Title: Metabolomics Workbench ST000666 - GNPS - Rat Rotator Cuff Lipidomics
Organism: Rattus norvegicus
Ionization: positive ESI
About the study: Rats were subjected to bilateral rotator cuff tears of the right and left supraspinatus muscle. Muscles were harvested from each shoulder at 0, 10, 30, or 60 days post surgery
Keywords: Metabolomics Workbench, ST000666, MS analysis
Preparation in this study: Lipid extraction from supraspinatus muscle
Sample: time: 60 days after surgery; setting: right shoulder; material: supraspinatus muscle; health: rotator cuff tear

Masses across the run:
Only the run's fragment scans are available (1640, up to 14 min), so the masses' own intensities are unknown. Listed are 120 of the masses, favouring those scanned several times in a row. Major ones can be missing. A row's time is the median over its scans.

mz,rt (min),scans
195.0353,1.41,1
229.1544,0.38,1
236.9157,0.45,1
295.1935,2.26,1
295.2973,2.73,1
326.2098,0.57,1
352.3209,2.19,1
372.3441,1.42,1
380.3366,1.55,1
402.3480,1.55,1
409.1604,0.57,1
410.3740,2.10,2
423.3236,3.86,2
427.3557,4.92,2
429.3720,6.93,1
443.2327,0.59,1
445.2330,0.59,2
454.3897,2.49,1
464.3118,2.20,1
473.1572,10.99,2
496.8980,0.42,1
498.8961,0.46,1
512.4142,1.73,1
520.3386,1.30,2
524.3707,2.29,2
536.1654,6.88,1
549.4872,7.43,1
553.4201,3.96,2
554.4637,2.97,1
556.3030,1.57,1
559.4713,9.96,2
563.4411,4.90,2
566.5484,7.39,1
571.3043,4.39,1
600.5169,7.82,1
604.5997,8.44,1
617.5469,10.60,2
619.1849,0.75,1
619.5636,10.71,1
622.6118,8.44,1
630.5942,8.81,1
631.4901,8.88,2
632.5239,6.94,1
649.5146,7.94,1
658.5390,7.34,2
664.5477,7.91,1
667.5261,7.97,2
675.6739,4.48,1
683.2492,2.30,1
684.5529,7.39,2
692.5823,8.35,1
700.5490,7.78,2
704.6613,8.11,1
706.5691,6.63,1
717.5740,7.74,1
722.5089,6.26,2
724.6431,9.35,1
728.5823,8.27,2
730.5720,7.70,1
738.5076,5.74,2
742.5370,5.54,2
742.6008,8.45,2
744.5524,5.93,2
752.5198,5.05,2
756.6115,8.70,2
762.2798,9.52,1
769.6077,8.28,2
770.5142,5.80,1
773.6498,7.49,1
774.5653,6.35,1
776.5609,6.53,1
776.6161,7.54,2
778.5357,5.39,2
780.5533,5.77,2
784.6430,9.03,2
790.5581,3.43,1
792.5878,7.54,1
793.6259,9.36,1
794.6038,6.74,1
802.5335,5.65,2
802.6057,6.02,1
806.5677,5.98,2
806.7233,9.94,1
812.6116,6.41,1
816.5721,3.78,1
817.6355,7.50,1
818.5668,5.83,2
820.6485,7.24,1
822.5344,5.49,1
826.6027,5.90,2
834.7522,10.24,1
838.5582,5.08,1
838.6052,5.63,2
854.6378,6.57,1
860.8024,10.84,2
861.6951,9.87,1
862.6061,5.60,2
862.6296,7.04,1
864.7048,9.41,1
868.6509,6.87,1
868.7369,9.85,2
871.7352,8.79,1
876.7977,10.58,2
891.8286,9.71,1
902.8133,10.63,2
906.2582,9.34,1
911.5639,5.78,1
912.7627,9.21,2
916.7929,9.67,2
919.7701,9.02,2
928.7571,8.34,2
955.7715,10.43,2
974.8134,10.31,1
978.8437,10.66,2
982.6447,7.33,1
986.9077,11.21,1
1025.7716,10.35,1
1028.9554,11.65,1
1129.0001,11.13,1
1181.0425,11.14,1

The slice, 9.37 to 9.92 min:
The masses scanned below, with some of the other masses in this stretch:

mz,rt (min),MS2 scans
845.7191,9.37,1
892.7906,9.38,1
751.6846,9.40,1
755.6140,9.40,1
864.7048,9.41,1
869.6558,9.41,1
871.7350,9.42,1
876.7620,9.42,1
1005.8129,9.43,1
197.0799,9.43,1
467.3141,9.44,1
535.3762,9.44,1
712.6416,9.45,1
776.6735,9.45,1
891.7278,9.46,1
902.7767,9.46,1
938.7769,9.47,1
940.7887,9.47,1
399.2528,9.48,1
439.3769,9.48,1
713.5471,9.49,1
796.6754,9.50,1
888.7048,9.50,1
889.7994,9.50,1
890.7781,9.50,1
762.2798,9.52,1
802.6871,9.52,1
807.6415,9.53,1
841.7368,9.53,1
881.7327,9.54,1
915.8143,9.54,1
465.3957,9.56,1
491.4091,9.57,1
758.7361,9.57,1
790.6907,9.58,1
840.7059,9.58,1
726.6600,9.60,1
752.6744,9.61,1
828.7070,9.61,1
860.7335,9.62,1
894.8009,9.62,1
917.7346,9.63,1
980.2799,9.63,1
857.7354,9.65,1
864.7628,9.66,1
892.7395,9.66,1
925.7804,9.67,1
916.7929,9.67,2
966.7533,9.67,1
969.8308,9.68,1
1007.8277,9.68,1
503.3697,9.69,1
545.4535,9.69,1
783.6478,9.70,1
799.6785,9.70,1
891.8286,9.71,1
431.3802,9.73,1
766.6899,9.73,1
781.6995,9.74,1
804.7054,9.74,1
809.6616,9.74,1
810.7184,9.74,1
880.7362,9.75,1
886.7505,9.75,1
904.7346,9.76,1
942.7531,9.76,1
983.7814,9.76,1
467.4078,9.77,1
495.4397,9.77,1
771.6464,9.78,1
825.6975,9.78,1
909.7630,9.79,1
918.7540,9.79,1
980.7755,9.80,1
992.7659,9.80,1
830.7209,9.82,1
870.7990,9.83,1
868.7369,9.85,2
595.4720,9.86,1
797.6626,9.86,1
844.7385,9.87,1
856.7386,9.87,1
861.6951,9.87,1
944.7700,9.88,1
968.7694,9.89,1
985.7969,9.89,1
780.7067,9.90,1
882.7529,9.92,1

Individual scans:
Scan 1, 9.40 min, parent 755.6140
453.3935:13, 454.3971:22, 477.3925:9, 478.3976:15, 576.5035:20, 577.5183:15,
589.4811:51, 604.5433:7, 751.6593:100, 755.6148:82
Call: Ion formula C46H84NaO6+; adduct and structure open. Another ion of the same compound would help confirm this.

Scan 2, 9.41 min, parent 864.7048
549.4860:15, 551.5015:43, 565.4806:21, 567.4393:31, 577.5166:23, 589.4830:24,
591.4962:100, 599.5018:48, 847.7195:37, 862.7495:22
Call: [M+NH4]+ of TG 52:8, C55H90O6 (rule-based lipid annotation). Only the total of carbons and double bonds is known.
Annotated peaks:
- 599.5018 C39H67O4+
- 591.4962 C37H67O5+
- 589.4830 C37H65O5+
- 577.5166 C37H69O4+
- 567.4393 C37H59O4+
- 565.4806 C35H65O5+
- 551.5015 C35H67O4+
- 549.4860 C35H65O4+

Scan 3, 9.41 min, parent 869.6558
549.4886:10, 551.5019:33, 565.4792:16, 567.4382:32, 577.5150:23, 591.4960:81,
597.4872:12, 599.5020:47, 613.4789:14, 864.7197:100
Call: Elutes with scan 2, and together they fit one molecule, C55H90O6, as [M+NH4]+ there and [M+Na]+ here. That would make the ion C55H90NaO6+.
Annotated peaks:
- 613.4789 C37H66NaO5+
- 577.5150 C35H70NaO4+

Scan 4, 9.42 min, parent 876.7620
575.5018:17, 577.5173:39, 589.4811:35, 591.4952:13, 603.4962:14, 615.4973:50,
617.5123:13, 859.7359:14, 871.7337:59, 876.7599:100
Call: Best ion formula, uncertain: C54H102NO7+.
Annotated peaks:
- 876.7599 C54H102NO7+ precursor
- 859.7359 C54H99O7+ loss of NH3
- 617.5123 C39H69O5+
- 603.4962 C38H67O5+
- 589.4811 C37H65O5+
- 577.5173 C37H69O4+
- 575.5018 C37H67O4+

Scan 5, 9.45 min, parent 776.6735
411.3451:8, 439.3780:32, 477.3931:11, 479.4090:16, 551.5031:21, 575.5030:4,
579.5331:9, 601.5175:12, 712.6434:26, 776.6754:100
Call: Best ion formula, uncertain: C48H90NO6+.
Annotated peaks:
- 776.6754 C48H90NO6+ precursor
- 712.6434 C43H86NO6+ loss of C5H4
- 601.5175 C39H69O4+ loss of C9H21NO2
- 579.5331 C37H71O4+ loss of C11H19NO2
- 575.5030 C37H67O4+
- 551.5031 C35H67O4+
- 479.4090 C30H55O4+
- 477.3931 C30H53O4+
- 439.3780 C27H51O4+
- 411.3451 C25H47O4+

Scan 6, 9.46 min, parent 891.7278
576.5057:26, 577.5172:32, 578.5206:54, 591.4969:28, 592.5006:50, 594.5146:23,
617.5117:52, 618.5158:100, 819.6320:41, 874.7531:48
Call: Best ion formula, uncertain: C57H96NO6+. What was isolated is the M+1 isotope of that ion.

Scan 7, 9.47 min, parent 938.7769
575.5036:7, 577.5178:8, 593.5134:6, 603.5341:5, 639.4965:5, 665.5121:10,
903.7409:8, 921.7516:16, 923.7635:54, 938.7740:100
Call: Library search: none. No confident formula. Losses from the precursor: NH3 to 921.7516, H2O + NH3 to 903.7409.

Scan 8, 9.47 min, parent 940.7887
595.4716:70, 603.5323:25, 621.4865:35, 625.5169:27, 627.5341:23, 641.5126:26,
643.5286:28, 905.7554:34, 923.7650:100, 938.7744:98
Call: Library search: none. No confident formula. Losses from the precursor: NH3 to 923.7650, H2O + NH3 to 905.7554.

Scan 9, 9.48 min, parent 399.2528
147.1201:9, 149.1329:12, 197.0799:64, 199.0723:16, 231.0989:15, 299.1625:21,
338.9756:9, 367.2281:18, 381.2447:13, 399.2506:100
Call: Best ion formula, uncertain: C25H35O4+.
Chance of each structure for C25H36O5 [M+H-H2O]+:
- manoalide, CC(=CCCC1=CCC(C2=CC(=O)OC2O)OC1O)CCC1=C(C)CCCC1(C)C 0.11
- other 0.89
Annotated peaks:
- 399.2506 C25H35O4+ precursor
- 381.2447 C25H33O3+ loss of H2O
- 367.2281 C24H31O3+ loss of CH4O
- 197.0799 C10H13O4+
- 149.1329 C11H17+

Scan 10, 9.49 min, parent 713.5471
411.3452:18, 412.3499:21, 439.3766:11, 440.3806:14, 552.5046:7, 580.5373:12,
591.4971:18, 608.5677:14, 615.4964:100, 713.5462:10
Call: Best ion formula, uncertain: C48H73O4+. A better scan would help confirm this.
Annotated peaks:
- 713.5462 C48H73O4+ precursor
- 615.4964 C46H63+
- 439.3766 C27H51O4+
- 411.3452 C25H47O4+

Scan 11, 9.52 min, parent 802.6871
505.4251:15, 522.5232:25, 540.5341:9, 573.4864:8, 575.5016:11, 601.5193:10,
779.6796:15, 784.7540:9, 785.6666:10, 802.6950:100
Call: Best ion formula, uncertain: C50H92NO6+. A better scan would help confirm this.
Annotated peaks:
- 802.6950 C50H92NO6+ precursor
- 785.6666 C50H89O6+ loss of NH3
- 601.5193 C39H69O4+
- 575.5016 C37H67O4+
- 573.4864 C37H65O4+
- 540.5341 C34H70NO3+
- 522.5232 C34H68NO2+
- 505.4251 C32H57O4+

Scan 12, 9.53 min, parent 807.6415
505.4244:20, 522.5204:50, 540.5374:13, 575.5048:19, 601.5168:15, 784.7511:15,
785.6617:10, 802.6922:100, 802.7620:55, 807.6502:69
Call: Best ion formula, uncertain: C50H88NaO6+. Another ion of the same compound would help confirm this.

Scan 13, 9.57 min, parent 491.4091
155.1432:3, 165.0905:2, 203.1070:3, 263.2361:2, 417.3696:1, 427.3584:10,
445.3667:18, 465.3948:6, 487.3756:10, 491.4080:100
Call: Best ion formula, uncertain: C31H55O4+.
Annotated peaks:
- 491.4080 C31H55O4+ precursor
- 465.3948 C29H53O4+ loss of C2H2
- 445.3667 C29H49O3+ loss of C2H6O
- 427.3584 C29H47O2+
- 263.2361 C18H31O+
- 203.1070 C13H15O2+
- 165.0905 C10H13O2+
- 155.1432 C10H19O+

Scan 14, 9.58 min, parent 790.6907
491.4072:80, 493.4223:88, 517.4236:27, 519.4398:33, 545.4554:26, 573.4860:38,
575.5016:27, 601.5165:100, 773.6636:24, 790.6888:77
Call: [M+NH4]+ of TG 46:3, C49H88O6 (rule-based lipid annotation).
Annotated peaks:
- 790.6888 C49H92NO6+ precursor
- 773.6636 C49H89O6+ loss of NH3
- 601.5165 C39H69O4+ loss of C10H23NO2
- 575.5016 C37H67O4+
- 573.4860 C37H65O4+
- 545.4554 C35H61O4+
- 519.4398 C33H59O4+
- 517.4236 C33H57O4+
- 491.4072 C31H55O4+

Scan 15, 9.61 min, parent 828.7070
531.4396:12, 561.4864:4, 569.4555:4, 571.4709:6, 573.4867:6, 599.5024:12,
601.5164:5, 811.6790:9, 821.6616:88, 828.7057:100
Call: Best ion formula, uncertain: C52H94NO6+.

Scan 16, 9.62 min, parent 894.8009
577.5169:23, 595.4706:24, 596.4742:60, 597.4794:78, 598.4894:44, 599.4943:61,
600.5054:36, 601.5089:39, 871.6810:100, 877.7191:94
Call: Best ion formula, uncertain: C55H106NO7+. What was isolated is the M+2 isotope of that ion.

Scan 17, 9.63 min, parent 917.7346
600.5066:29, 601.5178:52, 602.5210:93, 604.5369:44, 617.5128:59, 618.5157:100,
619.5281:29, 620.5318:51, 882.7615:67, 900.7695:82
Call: Ion formula C59H98NO6+; adduct and structure open. What was isolated is the M+1 isotope of that ion.

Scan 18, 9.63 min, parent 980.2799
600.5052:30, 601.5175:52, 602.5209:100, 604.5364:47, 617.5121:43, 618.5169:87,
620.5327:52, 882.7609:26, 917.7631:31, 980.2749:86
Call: Reads as siloxane background ion. A better scan would help confirm this.

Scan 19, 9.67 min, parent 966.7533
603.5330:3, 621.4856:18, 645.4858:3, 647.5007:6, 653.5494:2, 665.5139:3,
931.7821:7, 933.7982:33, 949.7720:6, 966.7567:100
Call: Ion formula C63H100NO6+; adduct and structure open.

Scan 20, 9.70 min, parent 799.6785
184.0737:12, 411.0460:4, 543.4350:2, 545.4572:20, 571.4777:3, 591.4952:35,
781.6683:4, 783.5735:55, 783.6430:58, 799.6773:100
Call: Best ion formula, uncertain: C51H91O6+.

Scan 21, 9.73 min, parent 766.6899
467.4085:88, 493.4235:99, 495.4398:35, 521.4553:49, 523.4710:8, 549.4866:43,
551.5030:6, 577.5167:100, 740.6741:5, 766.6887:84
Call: Level 3: TG 44:1 | C47H88O6 | [M+NH4]+.
Annotated peaks:
- 766.6887 C47H92NO6+ precursor
- 740.6741 C45H90NO6+ loss of C2H2
- 577.5167 C37H69O4+ loss of C10H23NO2
- 551.5030 C35H67O4+
- 549.4866 C35H65O4+
- 523.4710 C33H63O4+
- 521.4553 C33H61O4+
- 495.4398 C31H59O4+
- 493.4235 C31H57O4+
- 467.4085 C29H55O4+

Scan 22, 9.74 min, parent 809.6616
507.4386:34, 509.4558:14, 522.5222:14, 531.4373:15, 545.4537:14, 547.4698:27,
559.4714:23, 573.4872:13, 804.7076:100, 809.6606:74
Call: Ion formula C50H90NaO6+; adduct and structure open. Class: Glycerolipids. Another ion of the same compound would help confirm this.
Annotated peaks:
- 809.6606 C50H90NaO6+ precursor
- 531.4373 C32H60NaO4+

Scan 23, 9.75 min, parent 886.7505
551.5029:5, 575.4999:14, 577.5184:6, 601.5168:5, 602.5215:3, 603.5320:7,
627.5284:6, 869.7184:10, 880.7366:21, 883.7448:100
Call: Ion formula C55H100NO7+; adduct and structure open. A better scan would help confirm this.

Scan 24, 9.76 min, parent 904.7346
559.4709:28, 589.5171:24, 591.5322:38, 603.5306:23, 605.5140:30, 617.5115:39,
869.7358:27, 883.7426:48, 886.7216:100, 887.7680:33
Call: Ion formula C58H98NO6+; adduct and structure open.

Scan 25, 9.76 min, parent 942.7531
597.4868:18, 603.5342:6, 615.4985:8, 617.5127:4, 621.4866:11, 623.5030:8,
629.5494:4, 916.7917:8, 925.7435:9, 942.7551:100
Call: Lipid: TG 58:11 (C61H96O6, [M+NH4]+).
Annotated peaks:
- 942.7551 C61H100NO6+ precursor
- 629.5494 C41H73O4+
- 623.5030 C41H67O4+
- 621.4866 C41H65O4+
- 617.5127 C39H69O5+
- 615.4985 C39H67O5+
- 603.5342 C39H71O4+
- 597.4868 C39H65O4+

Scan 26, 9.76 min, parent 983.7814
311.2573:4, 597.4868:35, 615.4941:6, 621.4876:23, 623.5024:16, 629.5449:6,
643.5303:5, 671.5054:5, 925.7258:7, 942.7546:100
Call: Best ion formula, uncertain: C63H103N2O6+. Another ion of the same compound would help confirm this.
Annotated peaks:
- 942.7546 C61H100NO6+ loss of C2H3N
- 925.7258 C61H97O6+ loss of C2H6N2
- 671.5054 C45H67O4+
- 643.5303 C41H71O5+

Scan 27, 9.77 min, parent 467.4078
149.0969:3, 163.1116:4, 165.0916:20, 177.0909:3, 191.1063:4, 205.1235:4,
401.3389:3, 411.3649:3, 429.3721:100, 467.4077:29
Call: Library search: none. Formula candidates: C29H55O4+, score 0.88. If right, neutral C29H54O4, [M+H]+. Assuming C29H55O4+: fragments: 205.1235 C13H17O2+, 165.0916 C10H13O2+, 163.1116 C11H15O+.

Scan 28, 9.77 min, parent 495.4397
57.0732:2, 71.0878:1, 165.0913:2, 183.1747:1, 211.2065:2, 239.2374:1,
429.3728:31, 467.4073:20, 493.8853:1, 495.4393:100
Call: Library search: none. Formula candidates: C31H59O4+, score 0.89. If right, neutral C31H58O4, [M+H]+. Assuming C31H59O4+: assigned product ions: 467.4073 C29H55O4+, 429.3728 C29H49O2+, 239.2374 C16H31O+, 211.2065 C14H27O+, 183.1747 C12H23O+, 165.0913 C10H13O2+.

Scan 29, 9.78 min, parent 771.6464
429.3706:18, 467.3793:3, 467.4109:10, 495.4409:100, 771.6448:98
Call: Appears at about the same time as scan 21, and the two masses fit one molecule, C47H88O6, as [M+NH4]+ there and [M+Na]+ here. So this ion is probably C47H88NaO6+.
Annotated peaks:
- 771.6448 C47H88NaO6+ precursor
- 467.4109 C29H55O4+

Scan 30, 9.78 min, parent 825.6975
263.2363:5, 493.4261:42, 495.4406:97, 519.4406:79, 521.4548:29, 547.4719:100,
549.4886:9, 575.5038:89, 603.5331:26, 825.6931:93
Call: Best ion formula, uncertain: C53H93O6+.
Annotated peaks:
- 825.6931 C53H93O6+ precursor
- 603.5331 C39H71O4+
- 575.5038 C37H67O4+
- 549.4886 C35H65O4+
- 547.4719 C35H63O4+
- 521.4548 C33H61O4+
- 519.4406 C33H59O4+
- 495.4406 C31H59O4+
- 493.4261 C31H57O4+
- 263.2363 C18H31O+

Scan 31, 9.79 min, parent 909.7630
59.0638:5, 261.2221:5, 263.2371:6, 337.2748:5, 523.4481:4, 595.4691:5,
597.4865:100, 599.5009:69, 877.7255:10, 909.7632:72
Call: Best ion formula, uncertain: C57H101N2O6+. Another ion of the same compound would help confirm this.
Annotated peaks:
- 909.7632 C57H101N2O6+ precursor
- 337.2748 C21H37O3+
- 263.2371 C18H31O+
- 261.2221 C18H29O+

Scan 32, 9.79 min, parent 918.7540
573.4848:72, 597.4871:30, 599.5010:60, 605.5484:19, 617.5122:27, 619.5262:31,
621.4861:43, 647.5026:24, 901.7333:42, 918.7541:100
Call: [M+NH4]+ of TG 56:9, C59H96O6 (rule-based lipid annotation).
Annotated peaks:
- 918.7541 C59H100NO6+ precursor
- 901.7333 C59H97O6+ loss of NH3
- 647.5026 C43H67O4+
- 621.4861 C41H65O4+
- 617.5122 C39H69O5+
- 605.5484 C39H73O4+
- 599.5010 C39H67O4+
- 597.4871 C39H65O4+

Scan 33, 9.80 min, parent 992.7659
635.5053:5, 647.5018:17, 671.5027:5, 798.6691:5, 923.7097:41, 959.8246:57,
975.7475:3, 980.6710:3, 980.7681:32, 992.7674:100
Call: Best ion formula, uncertain: C65H102NO6+. Class: Glycerolipids.
Annotated peaks:
- 992.7674 C65H102NO6+ precursor
- 975.7475 C65H99O6+ loss of NH3
- 923.7097 C61H95O6+ loss of C4H7N
- 671.5027 C45H67O4+
- 647.5018 C43H67O4+
- 635.5053 C42H67O4+

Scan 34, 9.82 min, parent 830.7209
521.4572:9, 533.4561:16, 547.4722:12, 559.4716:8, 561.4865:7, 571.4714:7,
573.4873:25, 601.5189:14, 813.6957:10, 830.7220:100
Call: Lipid: TG 49:4 (C52H92O6, [M+NH4]+).
Annotated peaks:
- 830.7220 C52H96NO6+ precursor
- 813.6957 C52H93O6+ loss of NH3
- 601.5189 C39H69O4+
- 573.4873 C37H65O4+
- 571.4714 C37H63O4+
- 561.4865 C36H65O4+
- 559.4716 C36H63O4+
- 547.4722 C35H63O4+
- 533.4561 C34H61O4+
- 521.4572 C33H61O4+

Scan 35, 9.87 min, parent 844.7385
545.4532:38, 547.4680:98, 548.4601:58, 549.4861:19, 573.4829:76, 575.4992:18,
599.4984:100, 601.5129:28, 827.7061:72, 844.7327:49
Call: [M+NH4]+ of TG 50:4, C53H94O6 (rule-based lipid annotation).
Annotated peaks:
- 844.7327 C53H98NO6+ precursor
- 549.4861 C35H65O4+

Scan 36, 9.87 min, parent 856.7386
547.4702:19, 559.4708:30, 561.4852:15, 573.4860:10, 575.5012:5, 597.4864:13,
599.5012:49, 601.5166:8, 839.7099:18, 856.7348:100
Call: Lipid: TG 51:5 (C54H94O6, [M+NH4]+).
Annotated peaks:
- 856.7348 C54H98NO6+ precursor
- 839.7099 C54H95O6+ loss of NH3
- 601.5166 C39H69O4+
- 599.5012 C39H67O4+
- 597.4864 C39H65O4+
- 575.5012 C37H67O4+
- 573.4860 C37H65O4+
- 561.4852 C36H65O4+
- 559.4708 C36H63O4+
- 547.4702 C35H63O4+

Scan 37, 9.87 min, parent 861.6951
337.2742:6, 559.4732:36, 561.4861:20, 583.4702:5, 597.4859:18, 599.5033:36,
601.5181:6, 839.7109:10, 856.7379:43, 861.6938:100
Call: Appears at about the same time as scan 36, and together they fit one molecule, C54H94O6, as [M+NH4]+ there and [M+Na]+ here. That would make the ion C54H94NaO6+.
Annotated peaks:
- 861.6938 C54H94NaO6+ precursor
- 337.2742 C21H37O3+

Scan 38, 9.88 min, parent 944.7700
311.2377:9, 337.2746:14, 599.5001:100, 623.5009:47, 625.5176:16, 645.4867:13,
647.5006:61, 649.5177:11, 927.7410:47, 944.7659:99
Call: triacylglycerol; TG 58:10; C61H98O6; [M+NH4]+.
Annotated peaks:
- 944.7659 C61H102NO6+ precursor
- 927.7410 C61H99O6+ loss of NH3
- 649.5177 C43H69O4+
- 647.5006 C43H67O4+
- 645.4867 C43H65O4+
- 625.5176 C41H69O4+
- 623.5009 C41H67O4+
- 337.2746 C21H37O3+
- 311.2377 C22H31O+

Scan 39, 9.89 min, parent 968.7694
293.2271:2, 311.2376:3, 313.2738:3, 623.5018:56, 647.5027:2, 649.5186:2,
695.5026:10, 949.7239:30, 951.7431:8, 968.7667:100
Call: triacylglycerol; TG 60:12; C63H98O6; [M+NH4]+. Sum composition; the individual chains are not resolved.
Annotated peaks:
- 968.7667 C63H102NO6+ precursor
- 951.7431 C63H99O6+ loss of NH3
- 695.5026 C47H67O4+
- 623.5018 C41H67O4+
- 313.2738 C19H37O3+
- 311.2376 C22H31O+

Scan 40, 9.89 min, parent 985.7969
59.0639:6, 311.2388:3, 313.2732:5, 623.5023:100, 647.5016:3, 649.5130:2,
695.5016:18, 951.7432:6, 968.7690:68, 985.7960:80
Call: Best ion formula, uncertain: C63H105N2O6+. Another ion of the same compound would help confirm this.
Annotated peaks:
- 985.7960 C63H105N2O6+ precursor
- 968.7690 C63H102NO6+ loss of NH3
- 695.5016 C42H67N2O6+
- 313.2732 C19H37O3+

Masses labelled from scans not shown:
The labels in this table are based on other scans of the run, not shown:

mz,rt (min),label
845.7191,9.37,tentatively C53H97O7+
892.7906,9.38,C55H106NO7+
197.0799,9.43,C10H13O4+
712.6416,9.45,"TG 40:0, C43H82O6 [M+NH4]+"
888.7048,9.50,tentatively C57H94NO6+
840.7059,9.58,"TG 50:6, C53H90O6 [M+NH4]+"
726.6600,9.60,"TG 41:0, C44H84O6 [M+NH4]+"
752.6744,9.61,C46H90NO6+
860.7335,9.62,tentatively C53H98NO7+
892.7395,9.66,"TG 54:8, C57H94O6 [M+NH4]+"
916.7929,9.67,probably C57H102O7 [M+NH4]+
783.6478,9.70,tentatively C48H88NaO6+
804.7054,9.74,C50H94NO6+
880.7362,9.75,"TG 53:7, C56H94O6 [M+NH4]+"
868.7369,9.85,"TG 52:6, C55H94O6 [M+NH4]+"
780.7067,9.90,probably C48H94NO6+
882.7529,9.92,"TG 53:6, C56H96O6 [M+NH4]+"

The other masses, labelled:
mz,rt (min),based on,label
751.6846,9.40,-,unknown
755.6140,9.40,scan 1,probably C46H84NaO6+
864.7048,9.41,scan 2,"TG 52:8, C55H90O6 [M+NH4]+"
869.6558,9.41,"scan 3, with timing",probably [M+Na]+ of the molecule that gives 864.7048 (TG 52:8)
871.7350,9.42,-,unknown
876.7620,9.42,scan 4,tentatively C54H102NO7+
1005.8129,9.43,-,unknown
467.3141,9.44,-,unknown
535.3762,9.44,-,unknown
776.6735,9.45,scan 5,tentatively C48H90NO6+
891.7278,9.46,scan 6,perhaps an isotope peak of C57H96NO6+
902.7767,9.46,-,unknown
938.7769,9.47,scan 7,unknown
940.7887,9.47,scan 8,unknown
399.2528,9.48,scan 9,tentatively C25H35O4+
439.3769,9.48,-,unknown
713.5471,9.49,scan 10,tentatively C48H73O4+
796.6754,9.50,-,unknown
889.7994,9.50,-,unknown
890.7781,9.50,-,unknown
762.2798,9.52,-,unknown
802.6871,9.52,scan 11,tentatively C50H92NO6+
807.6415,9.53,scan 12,tentatively C50H88NaO6+
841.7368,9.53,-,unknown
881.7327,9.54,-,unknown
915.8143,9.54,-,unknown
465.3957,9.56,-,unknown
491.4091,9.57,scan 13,tentatively C31H55O4+
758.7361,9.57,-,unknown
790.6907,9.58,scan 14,"TG 46:3, C49H88O6 [M+NH4]+"
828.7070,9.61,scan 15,tentatively C52H94NO6+
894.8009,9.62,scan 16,perhaps an isotope peak of C55H106NO7+
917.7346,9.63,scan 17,perhaps an isotope peak of C59H98NO6+
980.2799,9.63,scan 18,probably a siloxane background ion
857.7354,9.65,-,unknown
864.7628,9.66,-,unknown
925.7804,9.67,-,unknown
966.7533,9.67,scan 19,probably C63H100NO6+
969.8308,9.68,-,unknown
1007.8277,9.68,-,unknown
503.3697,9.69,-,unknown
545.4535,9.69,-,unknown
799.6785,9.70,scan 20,tentatively C51H91O6+
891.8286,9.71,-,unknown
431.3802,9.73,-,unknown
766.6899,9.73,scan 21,"TG 44:1, C47H88O6 [M+NH4]+"
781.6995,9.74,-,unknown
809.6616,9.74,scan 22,probably C50H90NaO6+
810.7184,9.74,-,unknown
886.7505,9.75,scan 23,probably C55H100NO7+
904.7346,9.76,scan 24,probably C58H98NO6+
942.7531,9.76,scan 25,"TG 58:11, C61H96O6 [M+NH4]+"
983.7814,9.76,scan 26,tentatively C63H103N2O6+
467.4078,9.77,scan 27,unknown
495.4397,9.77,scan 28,unknown
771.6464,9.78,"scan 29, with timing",probably [M+Na]+ of the molecule that gives 766.6899 (TG 44:1)
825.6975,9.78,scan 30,tentatively C53H93O6+
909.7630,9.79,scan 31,tentatively C57H101N2O6+
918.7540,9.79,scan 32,"TG 56:9, C59H96O6 [M+NH4]+"
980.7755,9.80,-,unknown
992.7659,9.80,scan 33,tentatively C65H102NO6+
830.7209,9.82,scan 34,"TG 49:4, C52H92O6 [M+NH4]+"
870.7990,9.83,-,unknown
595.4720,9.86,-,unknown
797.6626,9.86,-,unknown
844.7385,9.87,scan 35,"TG 50:4, C53H94O6 [M+NH4]+"
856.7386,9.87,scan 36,"TG 51:5, C54H94O6 [M+NH4]+"
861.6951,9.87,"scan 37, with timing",probably [M+Na]+ of the molecule that gives 856.7386 (TG 51:5)
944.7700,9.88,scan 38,"TG 58:10, C61H98O6 [M+NH4]+"
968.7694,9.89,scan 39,"TG 60:12, C63H98O6 [M+NH4]+"
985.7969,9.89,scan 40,tentatively C63H105N2O6+

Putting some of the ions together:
- At 9.41 min, 2 masses probably come from one molecule, TG 52:8 (C55H90O6): 864.7048 [M+NH4]+ and 869.6558 [M+Na]+.
- At 9.73 min, 2 masses probably come from one molecule, TG 44:1 (C47H88O6): 766.6899 [M+NH4]+ and 771.6464 [M+Na]+.
- At 9.87 min, 2 masses probably come from one molecule, TG 51:5 (C54H94O6): 856.7386 [M+NH4]+ and 861.6951 [M+Na]+.